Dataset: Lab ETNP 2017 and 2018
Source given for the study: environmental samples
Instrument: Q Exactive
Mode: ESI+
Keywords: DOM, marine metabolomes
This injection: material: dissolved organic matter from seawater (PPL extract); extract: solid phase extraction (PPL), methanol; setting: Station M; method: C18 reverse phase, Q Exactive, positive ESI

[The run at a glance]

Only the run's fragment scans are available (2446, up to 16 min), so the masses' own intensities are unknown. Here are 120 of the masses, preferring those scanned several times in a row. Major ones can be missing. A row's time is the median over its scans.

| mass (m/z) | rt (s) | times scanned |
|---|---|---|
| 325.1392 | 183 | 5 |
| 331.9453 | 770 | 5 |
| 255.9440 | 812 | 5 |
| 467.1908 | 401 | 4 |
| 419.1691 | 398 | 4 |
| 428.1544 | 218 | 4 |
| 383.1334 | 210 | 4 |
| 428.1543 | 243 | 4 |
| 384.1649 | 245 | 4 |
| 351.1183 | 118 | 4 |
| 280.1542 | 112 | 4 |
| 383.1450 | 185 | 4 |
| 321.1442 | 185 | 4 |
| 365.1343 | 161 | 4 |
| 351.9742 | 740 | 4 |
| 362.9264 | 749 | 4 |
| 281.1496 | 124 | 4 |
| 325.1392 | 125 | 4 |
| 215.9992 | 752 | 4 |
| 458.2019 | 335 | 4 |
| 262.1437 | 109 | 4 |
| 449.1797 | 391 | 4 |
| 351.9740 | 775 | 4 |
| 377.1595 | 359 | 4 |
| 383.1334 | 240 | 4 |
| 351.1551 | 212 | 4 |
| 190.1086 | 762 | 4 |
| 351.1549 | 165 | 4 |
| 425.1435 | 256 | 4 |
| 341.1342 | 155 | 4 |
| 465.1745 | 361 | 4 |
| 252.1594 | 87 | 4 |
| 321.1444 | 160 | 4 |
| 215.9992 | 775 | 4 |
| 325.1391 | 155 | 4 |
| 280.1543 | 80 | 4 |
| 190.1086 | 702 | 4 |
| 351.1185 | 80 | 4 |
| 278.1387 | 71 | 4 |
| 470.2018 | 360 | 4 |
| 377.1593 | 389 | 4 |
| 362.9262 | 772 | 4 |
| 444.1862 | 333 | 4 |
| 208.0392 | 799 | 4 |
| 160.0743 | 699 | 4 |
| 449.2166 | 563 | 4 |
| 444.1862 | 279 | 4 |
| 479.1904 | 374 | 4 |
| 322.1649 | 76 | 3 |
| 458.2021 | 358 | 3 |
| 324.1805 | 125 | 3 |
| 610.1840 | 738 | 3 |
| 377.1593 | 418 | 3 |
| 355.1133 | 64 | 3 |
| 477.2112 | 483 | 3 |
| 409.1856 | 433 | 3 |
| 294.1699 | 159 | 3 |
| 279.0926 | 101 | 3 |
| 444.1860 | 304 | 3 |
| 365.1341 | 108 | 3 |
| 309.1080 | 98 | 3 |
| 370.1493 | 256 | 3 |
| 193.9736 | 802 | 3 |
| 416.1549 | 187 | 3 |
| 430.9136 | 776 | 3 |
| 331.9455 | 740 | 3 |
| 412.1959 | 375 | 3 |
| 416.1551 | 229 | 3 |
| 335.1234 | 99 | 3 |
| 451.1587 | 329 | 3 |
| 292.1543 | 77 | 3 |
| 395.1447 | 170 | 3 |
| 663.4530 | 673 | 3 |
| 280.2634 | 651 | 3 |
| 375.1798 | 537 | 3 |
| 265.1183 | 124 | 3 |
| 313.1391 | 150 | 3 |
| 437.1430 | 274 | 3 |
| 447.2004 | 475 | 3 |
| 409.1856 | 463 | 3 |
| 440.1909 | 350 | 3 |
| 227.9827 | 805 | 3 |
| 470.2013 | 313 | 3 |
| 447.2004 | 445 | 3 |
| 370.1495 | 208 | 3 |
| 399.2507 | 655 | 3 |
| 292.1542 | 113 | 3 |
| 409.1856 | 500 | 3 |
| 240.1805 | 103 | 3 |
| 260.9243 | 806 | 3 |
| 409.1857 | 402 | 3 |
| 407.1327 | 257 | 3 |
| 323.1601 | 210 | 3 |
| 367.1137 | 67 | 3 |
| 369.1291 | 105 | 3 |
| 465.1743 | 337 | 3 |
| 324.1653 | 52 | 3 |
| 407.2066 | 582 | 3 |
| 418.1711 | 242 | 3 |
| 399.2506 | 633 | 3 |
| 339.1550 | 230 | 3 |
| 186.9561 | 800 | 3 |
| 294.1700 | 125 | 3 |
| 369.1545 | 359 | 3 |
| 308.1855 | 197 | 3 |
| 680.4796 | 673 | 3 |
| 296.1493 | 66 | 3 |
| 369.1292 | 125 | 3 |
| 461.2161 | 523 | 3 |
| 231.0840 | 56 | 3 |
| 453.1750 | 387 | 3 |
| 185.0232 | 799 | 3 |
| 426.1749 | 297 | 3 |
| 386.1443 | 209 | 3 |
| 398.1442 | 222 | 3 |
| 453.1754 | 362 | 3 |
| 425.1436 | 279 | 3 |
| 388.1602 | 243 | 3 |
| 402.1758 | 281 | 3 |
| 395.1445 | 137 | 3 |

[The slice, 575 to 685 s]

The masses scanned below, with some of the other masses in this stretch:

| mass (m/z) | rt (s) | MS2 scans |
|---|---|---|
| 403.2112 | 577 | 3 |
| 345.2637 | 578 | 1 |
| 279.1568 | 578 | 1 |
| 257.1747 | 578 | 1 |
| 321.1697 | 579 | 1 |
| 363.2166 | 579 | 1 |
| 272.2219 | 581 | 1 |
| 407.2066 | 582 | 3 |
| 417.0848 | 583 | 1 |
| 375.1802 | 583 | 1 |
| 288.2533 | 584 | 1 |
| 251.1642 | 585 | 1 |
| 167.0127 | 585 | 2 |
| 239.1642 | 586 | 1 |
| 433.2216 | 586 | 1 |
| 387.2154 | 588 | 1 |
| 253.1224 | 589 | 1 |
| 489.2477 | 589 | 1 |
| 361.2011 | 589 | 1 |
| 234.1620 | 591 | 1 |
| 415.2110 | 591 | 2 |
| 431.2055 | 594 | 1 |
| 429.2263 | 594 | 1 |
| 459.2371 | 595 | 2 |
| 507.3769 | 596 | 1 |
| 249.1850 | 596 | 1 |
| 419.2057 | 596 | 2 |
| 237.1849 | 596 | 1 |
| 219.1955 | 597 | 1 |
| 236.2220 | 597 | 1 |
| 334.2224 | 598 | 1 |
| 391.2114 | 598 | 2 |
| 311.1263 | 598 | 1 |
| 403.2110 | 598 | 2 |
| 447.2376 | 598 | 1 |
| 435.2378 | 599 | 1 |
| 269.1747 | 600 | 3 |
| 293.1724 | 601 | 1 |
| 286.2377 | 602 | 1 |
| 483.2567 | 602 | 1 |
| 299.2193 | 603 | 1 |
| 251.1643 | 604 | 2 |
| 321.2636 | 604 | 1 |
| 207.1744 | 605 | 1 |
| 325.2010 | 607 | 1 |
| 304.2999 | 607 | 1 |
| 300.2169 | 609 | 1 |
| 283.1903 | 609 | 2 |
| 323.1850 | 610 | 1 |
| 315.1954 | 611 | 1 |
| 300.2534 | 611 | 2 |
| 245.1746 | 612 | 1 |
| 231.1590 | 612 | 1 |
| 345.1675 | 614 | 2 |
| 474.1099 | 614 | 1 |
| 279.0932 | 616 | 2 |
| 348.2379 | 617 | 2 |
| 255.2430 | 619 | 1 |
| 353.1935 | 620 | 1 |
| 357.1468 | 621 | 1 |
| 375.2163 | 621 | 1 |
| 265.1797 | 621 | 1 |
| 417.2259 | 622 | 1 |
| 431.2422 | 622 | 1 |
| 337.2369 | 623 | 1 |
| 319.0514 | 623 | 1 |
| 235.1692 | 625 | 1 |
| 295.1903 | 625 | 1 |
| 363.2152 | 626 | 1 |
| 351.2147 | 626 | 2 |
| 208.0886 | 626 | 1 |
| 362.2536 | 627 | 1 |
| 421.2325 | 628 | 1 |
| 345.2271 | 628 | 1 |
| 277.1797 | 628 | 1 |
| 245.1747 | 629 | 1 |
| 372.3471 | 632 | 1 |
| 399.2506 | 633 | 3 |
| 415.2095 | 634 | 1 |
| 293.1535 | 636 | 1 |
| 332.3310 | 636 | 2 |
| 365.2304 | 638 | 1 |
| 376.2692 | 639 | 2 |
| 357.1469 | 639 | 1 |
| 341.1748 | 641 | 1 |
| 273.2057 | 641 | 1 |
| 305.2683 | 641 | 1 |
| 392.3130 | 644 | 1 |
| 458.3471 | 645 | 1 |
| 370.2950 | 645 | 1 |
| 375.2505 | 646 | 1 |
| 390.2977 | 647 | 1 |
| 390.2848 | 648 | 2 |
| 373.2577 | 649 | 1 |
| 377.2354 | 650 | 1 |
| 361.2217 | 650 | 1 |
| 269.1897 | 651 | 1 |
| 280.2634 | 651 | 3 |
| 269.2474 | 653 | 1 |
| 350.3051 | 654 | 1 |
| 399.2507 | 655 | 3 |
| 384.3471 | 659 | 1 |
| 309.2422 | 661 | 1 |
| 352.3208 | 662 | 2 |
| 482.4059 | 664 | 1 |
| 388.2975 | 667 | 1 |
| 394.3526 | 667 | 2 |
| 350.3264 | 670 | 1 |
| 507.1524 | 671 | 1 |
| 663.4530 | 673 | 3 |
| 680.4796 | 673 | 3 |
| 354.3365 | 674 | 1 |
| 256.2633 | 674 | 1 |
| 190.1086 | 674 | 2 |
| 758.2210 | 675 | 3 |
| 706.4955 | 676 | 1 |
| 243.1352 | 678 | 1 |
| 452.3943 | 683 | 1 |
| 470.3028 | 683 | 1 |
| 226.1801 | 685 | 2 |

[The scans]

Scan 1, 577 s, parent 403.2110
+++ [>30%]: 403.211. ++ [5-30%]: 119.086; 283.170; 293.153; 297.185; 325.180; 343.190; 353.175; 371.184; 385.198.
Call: Composition C23H31O6+; not identified further. (p = 1.00).
Peak assignments:
- 119.086 C9H11+
- 283.170 C19H23O2+
- 293.153 C20H21O2+
- 297.185 C20H25O2+
- 325.180 C21H25O3+ loss of C2H6O3
- 343.190 C21H27O4+ loss of C2H4O2
- 353.175 C22H25O4+
- 403.211 C23H31O6+ precursor

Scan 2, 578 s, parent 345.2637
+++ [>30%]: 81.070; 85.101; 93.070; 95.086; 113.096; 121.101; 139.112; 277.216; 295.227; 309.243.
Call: A weak lead: FA 18:1;O3 methyl ester, C19H36O5, [M+H]+. (p = 0.54).
Peak assignments:
- 81.070 C6H9+
- 85.101 C6H13+
- 93.070 C7H9+
- 95.086 C7H11+
- 113.096 C7H13O+
- 121.101 C9H13+
- 139.112 C9H15O+
- 277.216 C18H29O2+
- 295.227 C18H31O3+
- 309.243 C19H33O3+ loss of 2 H2O

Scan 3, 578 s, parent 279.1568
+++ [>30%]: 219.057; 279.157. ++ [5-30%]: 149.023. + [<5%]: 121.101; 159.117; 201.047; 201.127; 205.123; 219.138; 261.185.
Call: Ion formula probably C14H24NaO4+.

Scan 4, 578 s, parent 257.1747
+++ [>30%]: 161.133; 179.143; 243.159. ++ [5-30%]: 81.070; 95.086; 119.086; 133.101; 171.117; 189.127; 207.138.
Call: A weak lead: FA 13:2;O2 methyl ester, C14H24O4, [M+H]+. (p = 0.56).
Peak assignments:
- 81.070 C6H9+
- 95.086 C7H11+
- 119.086 C9H11+
- 133.101 C10H13+
- 161.133 C12H17+
- 171.117 C13H15+
- 179.143 C12H19O+ loss of C2H6O3
- 189.127 C13H17O+
- 207.138 C13H19O2+
- 243.159 C13H23O4+ loss of CH2

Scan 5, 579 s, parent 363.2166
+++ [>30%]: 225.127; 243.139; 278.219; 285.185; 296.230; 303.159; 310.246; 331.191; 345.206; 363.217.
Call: Likely formula C21H30O5 ([M+H]+, ion C21H31O5+). (p = 0.79).
Peak assignments:
- 243.139 C16H19O2+
- 285.185 C19H25O2+ loss of C2H6O3
- 303.159 C18H23O4+ loss of C3H8O
- 331.191 C20H27O4+ loss of CH4O
- 345.206 C21H29O4+ loss of H2O
- 363.217 C21H31O5+ precursor

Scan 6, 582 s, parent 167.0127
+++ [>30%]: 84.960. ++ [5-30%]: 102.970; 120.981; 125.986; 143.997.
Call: Reads as inorganic or metal-containing ion. (p = 0.80)

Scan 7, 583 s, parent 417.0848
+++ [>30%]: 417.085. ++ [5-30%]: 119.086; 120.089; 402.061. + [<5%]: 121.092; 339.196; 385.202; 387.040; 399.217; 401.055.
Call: Low-mass fragments fit 119.086 C9H11+. Candidate ion formulas, none certain: C20H18ClN2O6+ 0.27. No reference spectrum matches.

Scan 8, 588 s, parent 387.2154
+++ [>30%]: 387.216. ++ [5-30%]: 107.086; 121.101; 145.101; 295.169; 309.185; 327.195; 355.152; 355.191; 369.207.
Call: Ion formula probably C23H31O5+. (p = 0.54).
Peak assignments:
- 107.086 C8H11+
- 121.101 C9H13+
- 145.101 C11H13+
- 295.169 C20H23O2+ loss of C3H8O3
- 309.185 C21H25O2+ loss of C2H6O3
- 327.195 C21H27O3+ loss of C2H4O2
- 355.191 C22H27O4+ loss of CH4O
- 369.207 C23H29O4+ loss of H2O
- 387.216 C23H31O5+ precursor

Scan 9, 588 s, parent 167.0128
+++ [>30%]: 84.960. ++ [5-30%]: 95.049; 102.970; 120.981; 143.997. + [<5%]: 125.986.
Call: Reads as inorganic or metal-containing ion. (p = 0.80)

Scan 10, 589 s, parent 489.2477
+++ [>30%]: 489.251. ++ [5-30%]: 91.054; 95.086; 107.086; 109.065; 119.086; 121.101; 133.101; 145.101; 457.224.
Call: Ion formula probably C27H37O8+. (p = 0.81).
Peak assignments:
- 91.054 C7H7+
- 95.086 C7H11+
- 107.086 C8H11+
- 109.065 C7H9O+
- 119.086 C9H11+
- 121.101 C9H13+
- 133.101 C10H13+
- 145.101 C11H13+
- 489.251 C27H37O8+ precursor

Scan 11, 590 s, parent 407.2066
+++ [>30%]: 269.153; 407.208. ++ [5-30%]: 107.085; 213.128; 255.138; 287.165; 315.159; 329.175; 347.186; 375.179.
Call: Likely formula C22H30O7 ([M+H]+, ion C22H31O7+). (p = 0.86).
Peak assignments:
- 107.085 C8H11+
- 213.128 C15H17O+
- 255.138 C17H19O2+
- 269.153 C18H21O2+
- 287.165 C18H23O3+
- 315.159 C19H23O4+ loss of C3H8O3
- 329.175 C20H25O4+ loss of C2H6O3
- 347.186 C20H27O5+ loss of C2H4O2
- 407.208 C22H31O7+ precursor

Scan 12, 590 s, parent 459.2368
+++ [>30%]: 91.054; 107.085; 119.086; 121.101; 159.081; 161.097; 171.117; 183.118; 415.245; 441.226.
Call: Ion formula probably C26H35O7+. (p = 0.79).
Peak assignments:
- 91.054 C7H7+
- 107.085 C8H11+
- 119.086 C9H11+
- 121.101 C9H13+
- 159.081 C11H11O+
- 161.097 C11H13O+
- 171.117 C13H15+
- 183.118 C14H15+

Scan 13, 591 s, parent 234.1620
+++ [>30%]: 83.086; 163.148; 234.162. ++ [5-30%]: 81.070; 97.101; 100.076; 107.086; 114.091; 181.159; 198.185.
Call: Ion formula probably C12H25ClNO+. (p = 0.79).
Peak assignments:
- 81.070 C6H9+
- 83.086 C6H11+
- 97.101 C7H13+
- 100.076 C5H10NO+
- 107.086 C8H11+
- 114.091 C6H12NO+
- 198.185 C12H24NO+ loss of HCl
- 234.162 C12H25ClNO+ precursor

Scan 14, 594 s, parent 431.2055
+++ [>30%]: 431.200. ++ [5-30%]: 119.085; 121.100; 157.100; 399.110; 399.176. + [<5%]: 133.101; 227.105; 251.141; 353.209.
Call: Precursor loses C6H12O6 to 251.141. Low-mass fragments fit 119.085 C9H11+. Formula: undetermined. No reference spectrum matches.

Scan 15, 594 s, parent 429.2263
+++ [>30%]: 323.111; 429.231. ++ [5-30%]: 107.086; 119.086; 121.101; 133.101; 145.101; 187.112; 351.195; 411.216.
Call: Composition C25H33O6+; not identified further. A better scan would help confirm this. (p = 0.95).
Peak assignments:
- 107.086 C8H11+
- 119.086 C9H11+
- 121.101 C9H13+
- 133.101 C10H13+
- 145.101 C11H13+
- 187.112 C13H15O+
- 351.195 C23H27O3+ loss of C2H6O3
- 411.216 C25H31O5+ loss of H2O
- 429.231 C25H33O6+ precursor
Structure candidates, most likely first:
- COC(=O)C1CC2=CC(=O)CCC2(C)CC12C1OC1CC1(C)C2CCC12CCC(=O)O2 as [M+H]+ 0.13
- andilesin A, CC1(C)OC(=O)C=CC2(C)C1CCC13CC4(C)C(=O)C(C)(CC21)C31COC(=O)C1C4O as [M+H]+ 0.12
- C=C1C2CCC3(C)C(C(C)=O)OC(=O)CC13OC1CC(=O)C(C)(C)C(CC(=O)OC)C12C as [M+H-H2O]+ 0.10
- Insuetolide A, CC12CC3C(=O)OCC34OC3(CCC5C(C)(C)OC(=O)C=CC5(C)C3CC4(C)C1=O)C2 as [M+H]+ 0.07
- something else 0.58

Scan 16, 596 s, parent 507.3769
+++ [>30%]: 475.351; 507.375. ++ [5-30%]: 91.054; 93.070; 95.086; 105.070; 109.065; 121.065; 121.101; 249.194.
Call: Ion formula probably C27H52N2NaO5+. A better scan would help confirm this. (p = 0.83).
Peak assignments:
- 91.054 C7H7+
- 93.070 C7H9+
- 95.086 C7H11+
- 105.070 C8H9+
- 109.065 C7H9O+
- 121.065 C8H9O+
- 121.101 C9H13+
- 249.194 C13H26N2NaO+
- 475.351 C26H48N2NaO4+ loss of CH4O
- 507.375 C27H52N2NaO5+ precursor

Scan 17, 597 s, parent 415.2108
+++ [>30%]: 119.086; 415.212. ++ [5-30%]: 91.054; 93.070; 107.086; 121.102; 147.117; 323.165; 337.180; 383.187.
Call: Ion formula probably C24H31O6+. (p = 0.81).
Peak assignments:
- 91.054 C7H7+
- 93.070 C7H9+
- 107.086 C8H11+
- 119.086 C9H11+
- 121.102 C9H13+
- 147.117 C11H15+
- 323.165 C21H23O3+ loss of C3H8O3
- 337.180 C22H25O3+ loss of C2H6O3
- 415.212 C24H31O6+ precursor

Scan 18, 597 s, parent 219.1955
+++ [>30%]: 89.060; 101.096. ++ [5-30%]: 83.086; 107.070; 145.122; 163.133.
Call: [M+H]+ of C12H26O3; a weak lead is 1-[2-(2-butoxyethoxy)ethoxy]butane, CCCCOCCOCCOCCCC or something close to it. (p = 0.51). Likely class: Organooxygen compounds.
Peak assignments:
- 83.086 C6H11+
- 101.096 C6H13O+
- 107.070 C4H11O3+
- 145.122 C8H17O2+ loss of C4H10O
- 163.133 C8H19O3+ loss of C4H8

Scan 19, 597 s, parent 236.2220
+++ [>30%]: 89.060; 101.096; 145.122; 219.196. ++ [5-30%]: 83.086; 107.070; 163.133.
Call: Appears at about the same time as scan 18, and together they fit one molecule, C12H26O3, as [M+H]+ there and [M+NH4]+ here. Likely 1-[2-(2-butoxyethoxy)ethoxy]butane, CCCCOCCOCCOCCCC (C12H26O3, [M+NH4]+). (p = 0.80). Likely class: Organooxygen compounds.
Peak assignments:
- 83.086 C6H11+
- 101.096 C6H13O+
- 107.070 C4H11O3+
- 163.133 C8H19O3+ loss of C4H11N
- 219.196 C12H27O3+ loss of NH3
Structure candidates for C12H26O3 [M+NH4]+, most likely first:
- 1-[2-(2-butoxyethoxy)ethoxy]butane, CCCCOCCOCCOCCCC 0.80
- something else 0.20

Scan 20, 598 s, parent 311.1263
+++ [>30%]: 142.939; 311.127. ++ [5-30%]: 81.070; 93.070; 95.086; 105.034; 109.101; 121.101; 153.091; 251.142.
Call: Low-mass fragments fit 153.091 C9H13O2+, 121.101 C9H13+, 109.101 C8H13+, 95.086 C7H11+, 93.070 C7H9+, 81.070 C6H9+. Formula: undetermined. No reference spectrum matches.

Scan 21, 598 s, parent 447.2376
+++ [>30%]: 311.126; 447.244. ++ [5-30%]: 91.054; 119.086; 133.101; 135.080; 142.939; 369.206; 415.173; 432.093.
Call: Ion formula probably C25H35O7+. (p = 0.70).
Peak assignments:
- 91.054 C7H7+
- 119.086 C9H11+
- 133.101 C10H13+
- 135.080 C9H11O+
- 369.206 C23H29O4+ loss of C2H6O3

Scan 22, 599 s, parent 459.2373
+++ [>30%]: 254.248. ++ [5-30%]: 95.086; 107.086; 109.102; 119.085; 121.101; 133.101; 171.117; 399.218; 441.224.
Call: Likely formula C26H34O7 ([M+H]+, ion C26H35O7+). (p = 0.83).
Peak assignments:
- 95.086 C7H11+
- 107.086 C8H11+
- 109.102 C8H13+
- 119.085 C9H11+
- 121.101 C9H13+
- 133.101 C10H13+
- 171.117 C13H15+
- 399.218 C24H31O5+ loss of C2H4O2
Structure candidates for C26H34O7 [M+H]+, most likely first:
- Berkeleyone C, C=C(C)C1=CCC2(C)C(CC3(C)C(=C)C2(C(=O)OC)C(=O)C(C)(O)C3=O)C1(C)CCC(=O)O 0.06
- Aperterpene N, C=C1CC2C3(C)CCC(=O)C(C)(C)C3C(=O)CC2(C)C2(C(=O)OC)C(=O)C(C)(O)C(=O)C12C 0.05
- Asperterpene M, C=C1CC2C3(C)CCC(=O)C(C)(C)C3C(=O)CC2(C)C2(C(=O)OC)C(=O)C(C)OC(=O)C12C 0.05
- something else 0.84

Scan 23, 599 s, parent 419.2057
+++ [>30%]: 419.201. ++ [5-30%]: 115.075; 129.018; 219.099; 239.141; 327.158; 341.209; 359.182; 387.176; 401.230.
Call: Precursor loses C6H12O6 to 239.141. Low-mass fragments fit 115.075 C6H11O2+. Formula: undetermined. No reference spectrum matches.

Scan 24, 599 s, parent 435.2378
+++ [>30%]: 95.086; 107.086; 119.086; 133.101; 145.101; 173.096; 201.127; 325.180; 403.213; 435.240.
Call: Composition C24H35O7+; not identified further. (p = 0.99).
Peak assignments:
- 95.086 C7H11+
- 107.086 C8H11+
- 119.086 C9H11+
- 133.101 C10H13+
- 145.101 C11H13+
- 173.096 C12H13O+
- 201.127 C14H17O+
- 325.180 C21H25O3+
- 435.240 C24H35O7+ precursor

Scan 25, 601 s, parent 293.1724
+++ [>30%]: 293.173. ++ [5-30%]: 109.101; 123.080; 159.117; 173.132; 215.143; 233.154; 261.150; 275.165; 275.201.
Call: Likely formula C15H26O4 ([M+Na]+, ion C15H26NaO4+). (p = 0.83).
Peak assignments:
- 109.101 C8H13+
- 123.080 C8H11O+
- 159.117 C12H15+
- 173.132 C13H17+
- 215.143 C15H19O+
- 233.154 C15H21O2+
- 293.173 C15H26NaO4+ precursor

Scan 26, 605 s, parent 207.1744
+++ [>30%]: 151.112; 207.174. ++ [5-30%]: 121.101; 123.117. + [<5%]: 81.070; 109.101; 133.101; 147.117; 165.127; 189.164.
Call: Likely formula C14H22O ([M+H]+, ion C14H23O+). (p = 0.81).
Peak assignments:
- 81.070 C6H9+
- 109.101 C8H13+ loss of C6H10O
- 121.101 C9H13+ loss of C5H10O
- 123.117 C9H15+ loss of C5H8O
- 133.101 C10H13+ loss of C4H10O
- 147.117 C11H15+ loss of C3H8O
- 151.112 C10H15O+ loss of C4H8
- 165.127 C11H17O+ loss of C3H6
- 189.164 C14H21+ loss of H2O
- 207.174 C14H23O+ precursor

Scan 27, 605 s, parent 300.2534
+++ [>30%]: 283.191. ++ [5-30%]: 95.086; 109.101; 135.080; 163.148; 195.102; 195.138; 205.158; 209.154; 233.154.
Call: Ion formula probably C17H34NO3+. Much of the strong signal is not assigned to this ion.

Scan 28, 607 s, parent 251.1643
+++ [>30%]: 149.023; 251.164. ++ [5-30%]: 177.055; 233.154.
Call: Likely formula C15H22O3 ([M+H]+, ion C15H23O3+). Much of the strong signal is not assigned to this ion.

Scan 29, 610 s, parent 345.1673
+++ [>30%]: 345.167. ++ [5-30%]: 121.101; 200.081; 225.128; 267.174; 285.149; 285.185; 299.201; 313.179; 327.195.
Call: Low-mass fragments fit 121.101 C9H13+. Formula: undetermined. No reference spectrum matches.

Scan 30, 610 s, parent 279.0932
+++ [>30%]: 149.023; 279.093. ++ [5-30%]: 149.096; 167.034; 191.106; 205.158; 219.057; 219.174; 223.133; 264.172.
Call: Composition C18H16OP+; not identified further. A better scan would help confirm this.

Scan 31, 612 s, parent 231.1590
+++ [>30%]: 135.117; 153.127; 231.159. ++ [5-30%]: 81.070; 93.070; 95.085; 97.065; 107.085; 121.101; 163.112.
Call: Composition C12H23O4+; not identified further. (p = 1.00).
Peak assignments:
- 81.070 C6H9+
- 93.070 C7H9+
- 95.085 C7H11+
- 97.065 C6H9O+
- 107.085 C8H11+
- 121.101 C9H13+
- 135.117 C10H15+
- 153.127 C10H17O+ loss of C2H6O3
- 163.112 C11H15O+
- 231.159 C12H23O4+ precursor

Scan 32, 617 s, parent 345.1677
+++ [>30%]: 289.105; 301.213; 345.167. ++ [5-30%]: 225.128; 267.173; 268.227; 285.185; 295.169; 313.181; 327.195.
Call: Reads as calcium adduct ion (CaC18H29N2S+). (p = 0.52)

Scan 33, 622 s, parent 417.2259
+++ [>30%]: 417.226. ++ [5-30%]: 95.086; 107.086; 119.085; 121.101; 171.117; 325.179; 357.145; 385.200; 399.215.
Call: Composition C24H33O6+; not identified further. A better scan would help confirm this. (p = 0.91).
Peak assignments:
- 95.086 C7H11+
- 107.086 C8H11+
- 119.085 C9H11+
- 121.101 C9H13+
- 171.117 C13H15+
- 325.179 C21H25O3+ loss of C3H8O3
- 417.226 C24H33O6+ precursor

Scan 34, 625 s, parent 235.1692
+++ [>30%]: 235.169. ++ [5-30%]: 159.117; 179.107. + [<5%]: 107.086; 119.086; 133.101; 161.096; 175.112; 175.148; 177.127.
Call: Composition C15H23O2+; not identified further. (p = 1.00).
Peak assignments:
- 107.086 C8H11+
- 119.086 C9H11+
- 133.101 C10H13+
- 159.117 C12H15+ loss of C3H8O2
- 161.096 C11H13O+ loss of C4H10O
- 175.112 C12H15O+ loss of C3H8O
- 175.148 C13H19+ loss of C2H4O2
- 177.127 C12H17O+ loss of C3H6O
- 179.107 C11H15O2+ loss of C4H8
- 235.169 C15H23O2+ precursor

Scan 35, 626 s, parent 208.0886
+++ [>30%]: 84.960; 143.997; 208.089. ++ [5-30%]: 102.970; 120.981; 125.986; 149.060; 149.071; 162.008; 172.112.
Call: Precursor loses HCl to 172.112. Low-mass fragments fit 172.112 C12H14N+. Formula: undetermined. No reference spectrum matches.

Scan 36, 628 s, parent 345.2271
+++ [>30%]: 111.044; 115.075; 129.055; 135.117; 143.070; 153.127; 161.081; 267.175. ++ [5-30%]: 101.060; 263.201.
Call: Likely formula C18H32O6 ([M+H]+, ion C18H33O6+). (p = 0.94).
Peak assignments:
- 101.060 C5H9O2+
- 111.044 C6H7O2+
- 115.075 C6H11O2+
- 129.055 C6H9O3+
- 135.117 C10H15+
- 143.070 C7H11O3+
- 153.127 C10H17O+
- 161.081 C7H13O4+
- 263.201 C17H27O2+

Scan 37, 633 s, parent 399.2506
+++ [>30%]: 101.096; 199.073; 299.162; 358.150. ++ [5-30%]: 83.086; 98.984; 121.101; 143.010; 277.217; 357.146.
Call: Composition C18H40O7P+; not identified further. (p = 0.95). Likely class: Organic phosphoric acids and derivatives.
Peak assignments:
- 83.086 C6H11+
- 98.984 H4O4P+
- 101.096 C6H13O+
- 121.101 C9H13+
- 143.010 C2H8O5P+
- 199.073 C6H16O5P+
- 299.162 C12H28O6P+

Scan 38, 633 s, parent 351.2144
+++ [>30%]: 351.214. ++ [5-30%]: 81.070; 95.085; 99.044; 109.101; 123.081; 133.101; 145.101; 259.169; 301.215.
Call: Likely formula C18H32O5 ([M+Na]+, ion C18H32NaO5+). Another ion of the same compound would help confirm this. (p = 0.75).
Peak assignments:
- 81.070 C6H9+
- 95.085 C7H11+
- 99.044 C5H7O2+
- 109.101 C8H13+
- 123.081 C8H11O+
- 133.101 C10H13+
- 145.101 C11H13+
- 259.169 C17H23O2+
- 351.214 C18H32NaO5+ precursor

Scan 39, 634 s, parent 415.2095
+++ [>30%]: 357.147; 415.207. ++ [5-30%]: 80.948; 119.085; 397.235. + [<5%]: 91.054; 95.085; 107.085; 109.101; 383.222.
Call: Low-mass fragments fit 119.085 C9H11+, 109.101 C8H13+, 95.085 C7H11+, 91.054 C7H7+. Formula: undetermined. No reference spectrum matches.

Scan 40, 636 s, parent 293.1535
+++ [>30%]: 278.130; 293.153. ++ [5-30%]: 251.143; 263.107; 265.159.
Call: Composition C20H21O2+; not identified further. (p = 1.00).
Peak assignments:
- 251.143 C18H19O+ loss of C2H2O
- 263.107 C18H15O2+ loss of C2H6
- 265.159 C19H21O+ loss of CO
- 278.130 C19H18O2+•
- 293.153 C20H21O2+ precursor

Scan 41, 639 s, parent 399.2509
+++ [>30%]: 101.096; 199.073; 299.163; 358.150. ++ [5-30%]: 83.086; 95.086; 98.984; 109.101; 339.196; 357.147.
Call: Composition C18H40O7P+; not identified further. (p = 0.95). Likely class: Organic phosphoric acids and derivatives.
Peak assignments:
- 83.086 C6H11+
- 95.086 C7H11+
- 98.984 H4O4P+
- 101.096 C6H13O+
- 109.101 C8H13+
- 199.073 C6H16O5P+

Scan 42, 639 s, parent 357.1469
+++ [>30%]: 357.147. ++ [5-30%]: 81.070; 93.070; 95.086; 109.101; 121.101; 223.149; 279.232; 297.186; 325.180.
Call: Low-mass fragments fit 121.101 C9H13+, 109.101 C8H13+, 95.086 C7H11+, 93.070 C7H9+, 81.070 C6H9+. Formula: undetermined. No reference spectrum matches.

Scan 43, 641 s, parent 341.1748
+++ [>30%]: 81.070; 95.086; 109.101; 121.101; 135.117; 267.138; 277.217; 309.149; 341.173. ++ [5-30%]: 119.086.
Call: Ion formula probably C21H25O4+. (p = 0.81).
Peak assignments:
- 81.070 C6H9+
- 95.086 C7H11+
- 109.101 C8H13+
- 119.086 C9H11+
- 121.101 C9H13+
- 135.117 C10H15+
- 267.138 C18H19O2+ loss of C3H6O2
- 309.149 C20H21O3+ loss of CH4O
- 341.173 C21H25O4+ precursor

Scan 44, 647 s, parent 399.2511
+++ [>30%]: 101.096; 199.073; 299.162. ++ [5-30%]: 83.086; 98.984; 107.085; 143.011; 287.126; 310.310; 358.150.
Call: Likely Tri(butoxyethyl)phosphate, CCCCOCCOP(=O)(OCCOCCCC)OCCOCCCC (C18H39O7P, [M+H]+). (p = 0.89). Likely class: Organic phosphoric acids and derivatives.
Peak assignments:
- 83.086 C6H11+
- 98.984 H4O4P+
- 101.096 C6H13O+
- 107.085 C8H11+
- 143.011 C2H8O5P+
- 199.073 C6H16O5P+
- 287.126 C10H24O7P+
- 299.162 C12H28O6P+
Structure candidates for C18H39O7P [M+H]+, most likely first:
- Tri(butoxyethyl)phosphate, CCCCOCCOP(=O)(OCCOCCCC)OCCOCCCC 0.89
- something else 0.11

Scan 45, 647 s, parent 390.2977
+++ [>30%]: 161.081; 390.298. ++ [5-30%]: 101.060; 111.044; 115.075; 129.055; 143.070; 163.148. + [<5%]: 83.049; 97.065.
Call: Composition C22H41NNaO3+; not identified further. Another ion of the same compound would help confirm this. (p = 0.93).
Peak assignments:
- 83.049 C5H7O+
- 97.065 C6H9O+
- 101.060 C5H9O2+
- 111.044 C6H7O2+
- 115.075 C6H11O2+
- 129.055 C6H9O3+
- 143.070 C7H11O3+
- 163.148 C12H19+
- 390.298 C22H41NNaO3+ precursor

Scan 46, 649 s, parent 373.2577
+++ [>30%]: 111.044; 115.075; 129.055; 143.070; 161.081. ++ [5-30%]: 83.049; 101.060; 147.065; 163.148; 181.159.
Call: Likely formula C20H36O6 ([M+H]+, ion C20H37O6+). (p = 1.00). Likely class: Fatty Acyls.
Peak assignments:
- 83.049 C5H7O+
- 101.060 C5H9O2+
- 111.044 C6H7O2+
- 115.075 C6H11O2+
- 129.055 C6H9O3+
- 143.070 C7H11O3+
- 147.065 C6H11O4+
- 161.081 C7H13O4+
- 163.148 C12H19+
- 181.159 C12H21O+

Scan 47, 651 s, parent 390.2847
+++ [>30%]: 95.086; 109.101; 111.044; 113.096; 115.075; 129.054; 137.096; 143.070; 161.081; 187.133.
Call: Elutes with scan 46, and the two masses fit one molecule, C20H36O6, as [M+H]+ there and [M+NH4]+ here. That would make the ion C20H40NO6+.
Peak assignments:
- 95.086 C7H11+
- 109.101 C8H13+
- 111.044 C6H7O2+
- 113.096 C7H13O+
- 115.075 C6H11O2+
- 129.054 C6H9O3+
- 137.096 C9H13O+
- 143.070 C7H11O3+
- 161.081 C7H13O4+
- 187.133 C10H19O3+

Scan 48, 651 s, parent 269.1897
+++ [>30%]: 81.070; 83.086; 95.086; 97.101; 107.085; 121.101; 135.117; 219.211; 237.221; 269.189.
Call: Composition C19H25O+; not identified further. (p = 1.00).
Peak assignments:
- 81.070 C6H9+
- 83.086 C6H11+
- 95.086 C7H11+
- 97.101 C7H13+
- 107.085 C8H11+
- 121.101 C9H13+
- 135.117 C10H15+
- 269.189 C19H25O+ precursor

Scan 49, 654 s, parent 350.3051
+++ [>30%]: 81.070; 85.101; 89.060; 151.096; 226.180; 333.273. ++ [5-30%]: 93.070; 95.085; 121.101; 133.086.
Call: Ion formula probably C22H40NO2+. (p = 0.78).
Peak assignments:
- 81.070 C6H9+
- 85.101 C6H13+
- 93.070 C7H9+
- 95.085 C7H11+
- 121.101 C9H13+
- 226.180 C13H24NO2+

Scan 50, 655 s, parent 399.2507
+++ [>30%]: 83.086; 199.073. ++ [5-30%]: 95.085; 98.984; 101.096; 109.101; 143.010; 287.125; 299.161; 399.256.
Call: Likely Tri(butoxyethyl)phosphate, CCCCOCCOP(=O)(OCCOCCCC)OCCOCCCC (C18H39O7P, [M+H]+). (p = 0.84). Likely class: Organic phosphoric acids and derivatives.
Peak assignments:
- 83.086 C6H11+
- 95.085 C7H11+
- 98.984 H4O4P+
- 101.096 C6H13O+
- 109.101 C8H13+
- 143.010 C2H8O5P+
- 199.073 C6H16O5P+
- 287.125 C10H24O7P+
- 299.161 C12H28O6P+
Structure candidates for C18H39O7P [M+H]+, most likely first:
- Tri(butoxyethyl)phosphate, CCCCOCCOP(=O)(OCCOCCCC)OCCOCCCC 0.84
- something else 0.16

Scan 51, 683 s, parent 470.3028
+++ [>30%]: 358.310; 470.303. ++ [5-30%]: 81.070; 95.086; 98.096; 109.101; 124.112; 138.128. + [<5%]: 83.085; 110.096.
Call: Low-mass fragments fit 138.128 C9H16N+, 124.112 C8H14N+, 109.101 C8H13+, 98.096 C6H12N+, 95.086 C7H11+, 81.070 C6H9+. Candidate ion formulas, none certain: C25H45NO5P+ 0.36. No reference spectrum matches.

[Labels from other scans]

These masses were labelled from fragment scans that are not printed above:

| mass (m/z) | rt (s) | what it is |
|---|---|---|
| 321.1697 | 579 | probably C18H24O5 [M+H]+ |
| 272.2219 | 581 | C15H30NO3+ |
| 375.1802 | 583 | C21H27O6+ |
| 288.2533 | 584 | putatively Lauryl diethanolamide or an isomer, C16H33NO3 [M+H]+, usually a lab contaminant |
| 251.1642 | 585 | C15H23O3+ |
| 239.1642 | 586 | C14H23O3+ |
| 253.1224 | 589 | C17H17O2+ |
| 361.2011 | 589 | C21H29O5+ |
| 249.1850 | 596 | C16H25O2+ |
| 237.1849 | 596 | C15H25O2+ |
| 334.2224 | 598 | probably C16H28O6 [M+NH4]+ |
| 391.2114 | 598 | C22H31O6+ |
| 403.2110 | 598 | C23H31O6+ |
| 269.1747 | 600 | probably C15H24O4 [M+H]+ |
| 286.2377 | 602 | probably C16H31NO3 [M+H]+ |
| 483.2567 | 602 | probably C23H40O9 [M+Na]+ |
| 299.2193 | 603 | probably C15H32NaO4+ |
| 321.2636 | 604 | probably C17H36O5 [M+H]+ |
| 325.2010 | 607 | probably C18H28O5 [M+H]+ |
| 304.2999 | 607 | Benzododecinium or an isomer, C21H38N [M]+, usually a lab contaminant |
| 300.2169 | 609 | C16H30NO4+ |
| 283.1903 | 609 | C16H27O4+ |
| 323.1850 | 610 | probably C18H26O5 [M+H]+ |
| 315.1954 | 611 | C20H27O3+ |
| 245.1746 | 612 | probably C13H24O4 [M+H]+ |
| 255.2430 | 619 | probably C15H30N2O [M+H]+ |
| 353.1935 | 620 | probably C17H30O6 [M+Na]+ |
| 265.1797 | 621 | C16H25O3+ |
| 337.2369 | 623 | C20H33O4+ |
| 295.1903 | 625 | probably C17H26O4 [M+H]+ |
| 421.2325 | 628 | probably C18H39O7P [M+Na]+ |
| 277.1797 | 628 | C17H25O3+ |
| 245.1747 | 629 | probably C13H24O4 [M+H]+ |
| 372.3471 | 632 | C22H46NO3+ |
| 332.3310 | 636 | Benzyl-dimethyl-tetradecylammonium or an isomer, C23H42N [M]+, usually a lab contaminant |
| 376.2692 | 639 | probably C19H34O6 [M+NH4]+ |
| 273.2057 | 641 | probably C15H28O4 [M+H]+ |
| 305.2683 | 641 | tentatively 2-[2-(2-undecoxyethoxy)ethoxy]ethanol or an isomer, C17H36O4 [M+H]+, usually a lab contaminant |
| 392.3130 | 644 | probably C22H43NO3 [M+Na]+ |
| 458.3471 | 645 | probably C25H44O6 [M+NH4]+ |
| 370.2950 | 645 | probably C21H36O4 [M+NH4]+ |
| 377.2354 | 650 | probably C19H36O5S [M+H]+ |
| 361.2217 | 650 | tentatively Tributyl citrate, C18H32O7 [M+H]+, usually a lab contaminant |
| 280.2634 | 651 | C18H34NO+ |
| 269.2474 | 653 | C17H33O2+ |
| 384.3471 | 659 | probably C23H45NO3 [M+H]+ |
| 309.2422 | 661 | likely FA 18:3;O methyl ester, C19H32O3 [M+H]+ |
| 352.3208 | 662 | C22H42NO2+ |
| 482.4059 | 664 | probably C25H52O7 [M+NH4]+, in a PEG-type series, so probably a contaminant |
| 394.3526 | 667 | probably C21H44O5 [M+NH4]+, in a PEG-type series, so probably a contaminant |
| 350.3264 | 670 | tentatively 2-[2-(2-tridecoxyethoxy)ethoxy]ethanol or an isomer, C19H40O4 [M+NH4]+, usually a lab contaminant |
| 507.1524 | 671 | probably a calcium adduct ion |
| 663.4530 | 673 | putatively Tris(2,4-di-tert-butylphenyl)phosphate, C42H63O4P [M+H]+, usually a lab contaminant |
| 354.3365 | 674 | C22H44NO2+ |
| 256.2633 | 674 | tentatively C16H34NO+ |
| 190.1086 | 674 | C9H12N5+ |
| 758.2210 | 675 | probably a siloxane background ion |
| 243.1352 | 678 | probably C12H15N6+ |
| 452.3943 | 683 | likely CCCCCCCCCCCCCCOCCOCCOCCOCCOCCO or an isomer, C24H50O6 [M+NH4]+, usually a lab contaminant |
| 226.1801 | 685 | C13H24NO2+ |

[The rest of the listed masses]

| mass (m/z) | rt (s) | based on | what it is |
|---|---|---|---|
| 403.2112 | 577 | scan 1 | C23H31O6+ |
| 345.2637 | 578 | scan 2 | tentatively FA 18:1;O3 methyl ester, C19H36O5 [M+H]+ |
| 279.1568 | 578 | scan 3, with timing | probably [M+Na]+ of the molecule that gives 257.1747 (tentatively FA 13:2;O2 methyl ester) |
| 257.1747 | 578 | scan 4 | tentatively FA 13:2;O2 methyl ester, C14H24O4 [M+H]+ |
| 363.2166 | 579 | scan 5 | probably C21H30O5 [M+H]+ |
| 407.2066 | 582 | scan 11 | probably C22H30O7 [M+H]+ |
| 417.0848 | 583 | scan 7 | unassigned |
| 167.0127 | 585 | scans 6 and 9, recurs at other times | probably an inorganic or metal-containing ion (perhaps background, or a peak's tail) |
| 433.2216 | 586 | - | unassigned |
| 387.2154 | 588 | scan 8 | tentatively C23H31O5+ |
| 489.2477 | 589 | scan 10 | tentatively C27H37O8+ |
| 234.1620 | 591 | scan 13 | tentatively C12H25ClNO+ |
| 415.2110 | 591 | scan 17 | tentatively C24H31O6+ |
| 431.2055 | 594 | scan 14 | unassigned |
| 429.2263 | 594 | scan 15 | probably C25H33O6+ |
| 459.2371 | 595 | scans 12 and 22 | probably C26H34O7 [M+H]+ |
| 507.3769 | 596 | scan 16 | tentatively C27H52N2NaO5+ |
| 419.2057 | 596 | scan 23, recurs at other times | unassigned (perhaps background, or a peak's tail) |
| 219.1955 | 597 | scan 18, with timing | probably [M+H]+ of the molecule that gives 236.2220 (likely 1-[2-(2-butoxyethoxy)ethoxy]butane), usually a lab contaminant |
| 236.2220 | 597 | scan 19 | likely 1-[2-(2-butoxyethoxy)ethoxy]butane, C12H26O3 [M+NH4]+, usually a lab contaminant |
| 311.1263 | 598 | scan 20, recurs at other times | unassigned (perhaps background, or a peak's tail) |
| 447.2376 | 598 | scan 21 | tentatively C25H35O7+ |
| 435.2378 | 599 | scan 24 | C24H35O7+ |
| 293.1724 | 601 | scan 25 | probably C15H26O4 [M+Na]+ |
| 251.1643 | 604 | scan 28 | probably C15H22O3 [M+H]+ (the spectrum may be mixed) |
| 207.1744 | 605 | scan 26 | probably C14H22O [M+H]+ |
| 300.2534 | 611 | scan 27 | tentatively C17H34NO3+ (the spectrum may be mixed) |
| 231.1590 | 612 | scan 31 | C12H23O4+ |
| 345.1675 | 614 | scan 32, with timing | probably [M+Na]+ of the molecule that gives 323.1850 (C18H26O5) |
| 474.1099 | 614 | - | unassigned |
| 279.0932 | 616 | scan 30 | probably C18H16OP+ |
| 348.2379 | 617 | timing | probably [M+NH4]+ of the molecule that gives 353.1935 (C17H30O6) |
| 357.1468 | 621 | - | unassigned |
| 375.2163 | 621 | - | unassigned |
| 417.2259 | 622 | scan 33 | probably C24H33O6+ |
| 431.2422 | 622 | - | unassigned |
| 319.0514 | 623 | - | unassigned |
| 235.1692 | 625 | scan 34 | C15H23O2+ |
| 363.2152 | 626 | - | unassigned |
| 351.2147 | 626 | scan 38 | probably C18H32O5 [M+Na]+ |
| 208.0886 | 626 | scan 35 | unassigned |
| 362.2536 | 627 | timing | probably [M+NH4]+ of the molecule that gives 345.2271 (C18H32O6) |
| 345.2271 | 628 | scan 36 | probably C18H32O6 [M+H]+ |
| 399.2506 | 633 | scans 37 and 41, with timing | probably [M+H]+ of the molecule that gives 421.2325 (C18H39O7P) |
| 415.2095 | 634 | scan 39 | unassigned |
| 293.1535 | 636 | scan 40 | C20H21O2+ |
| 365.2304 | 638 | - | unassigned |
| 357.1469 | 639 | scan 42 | unassigned |
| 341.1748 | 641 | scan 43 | tentatively C21H25O4+ |
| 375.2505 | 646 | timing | probably [M+Na]+ of the molecule that gives 370.2950 (C21H36O4) |
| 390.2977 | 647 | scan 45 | probably C22H41NNaO3+ |
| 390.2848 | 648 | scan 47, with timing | probably [M+NH4]+ of the molecule that gives 373.2577 (C20H36O6) |
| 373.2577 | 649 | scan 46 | probably C20H36O6 [M+H]+ |
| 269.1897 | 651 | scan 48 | C19H25O+ |
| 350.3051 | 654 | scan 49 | tentatively C22H40NO2+ |
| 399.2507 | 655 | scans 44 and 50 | likely Tri(butoxyethyl)phosphate, C18H39O7P [M+H]+, usually a lab contaminant |
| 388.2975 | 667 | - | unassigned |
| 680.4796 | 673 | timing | probably [M+NH4]+ of the molecule that gives 663.4530 (putatively Tris(2,4-di-tert-butylphenyl)phosphate), usually a lab contaminant |
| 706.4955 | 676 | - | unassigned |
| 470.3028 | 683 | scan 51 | unassigned |

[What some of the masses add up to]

- At 578 s, 2 masses probably come from one molecule, tentatively FA 13:2;O2 methyl ester (C14H24O4): 257.1747 [M+H]+ and 279.1568 [M+Na]+.
- At 597 s, 2 masses probably come from one molecule, likely 1-[2-(2-butoxyethoxy)ethoxy]butane (C12H26O3), usually a lab contaminant: 236.2220 [M+NH4]+ and 219.1955 [M+H]+.
- At 610 s, 2 masses probably come from one molecule, C18H26O5: 323.1850 [M+H]+ and 345.1675 [M+Na]+.
- At 620 s, 2 masses probably come from one molecule, C17H30O6: 353.1935 [M+Na]+ and 348.2379 [M+NH4]+.
- At 628 s, 2 masses probably come from one molecule, C18H39O7P: 421.2325 [M+Na]+ and 399.2506 [M+H]+.
- At 628 s, 2 masses probably come from one molecule, C18H32O6: 345.2271 [M+H]+ and 362.2536 [M+NH4]+.
- At 645 s, 2 masses probably come from one molecule, C21H36O4: 370.2950 [M+NH4]+ and 375.2505 [M+Na]+.
- At 649 s, 2 masses probably come from one molecule, C20H36O6: 373.2577 [M+H]+ and 390.2848 [M+NH4]+.
- At 673 s, 2 masses probably come from one molecule, putatively Tris(2,4-di-tert-butylphenyl)phosphate (C42H63O4P), usually a lab contaminant: 663.4530 [M+H]+ and 680.4796 [M+NH4]+.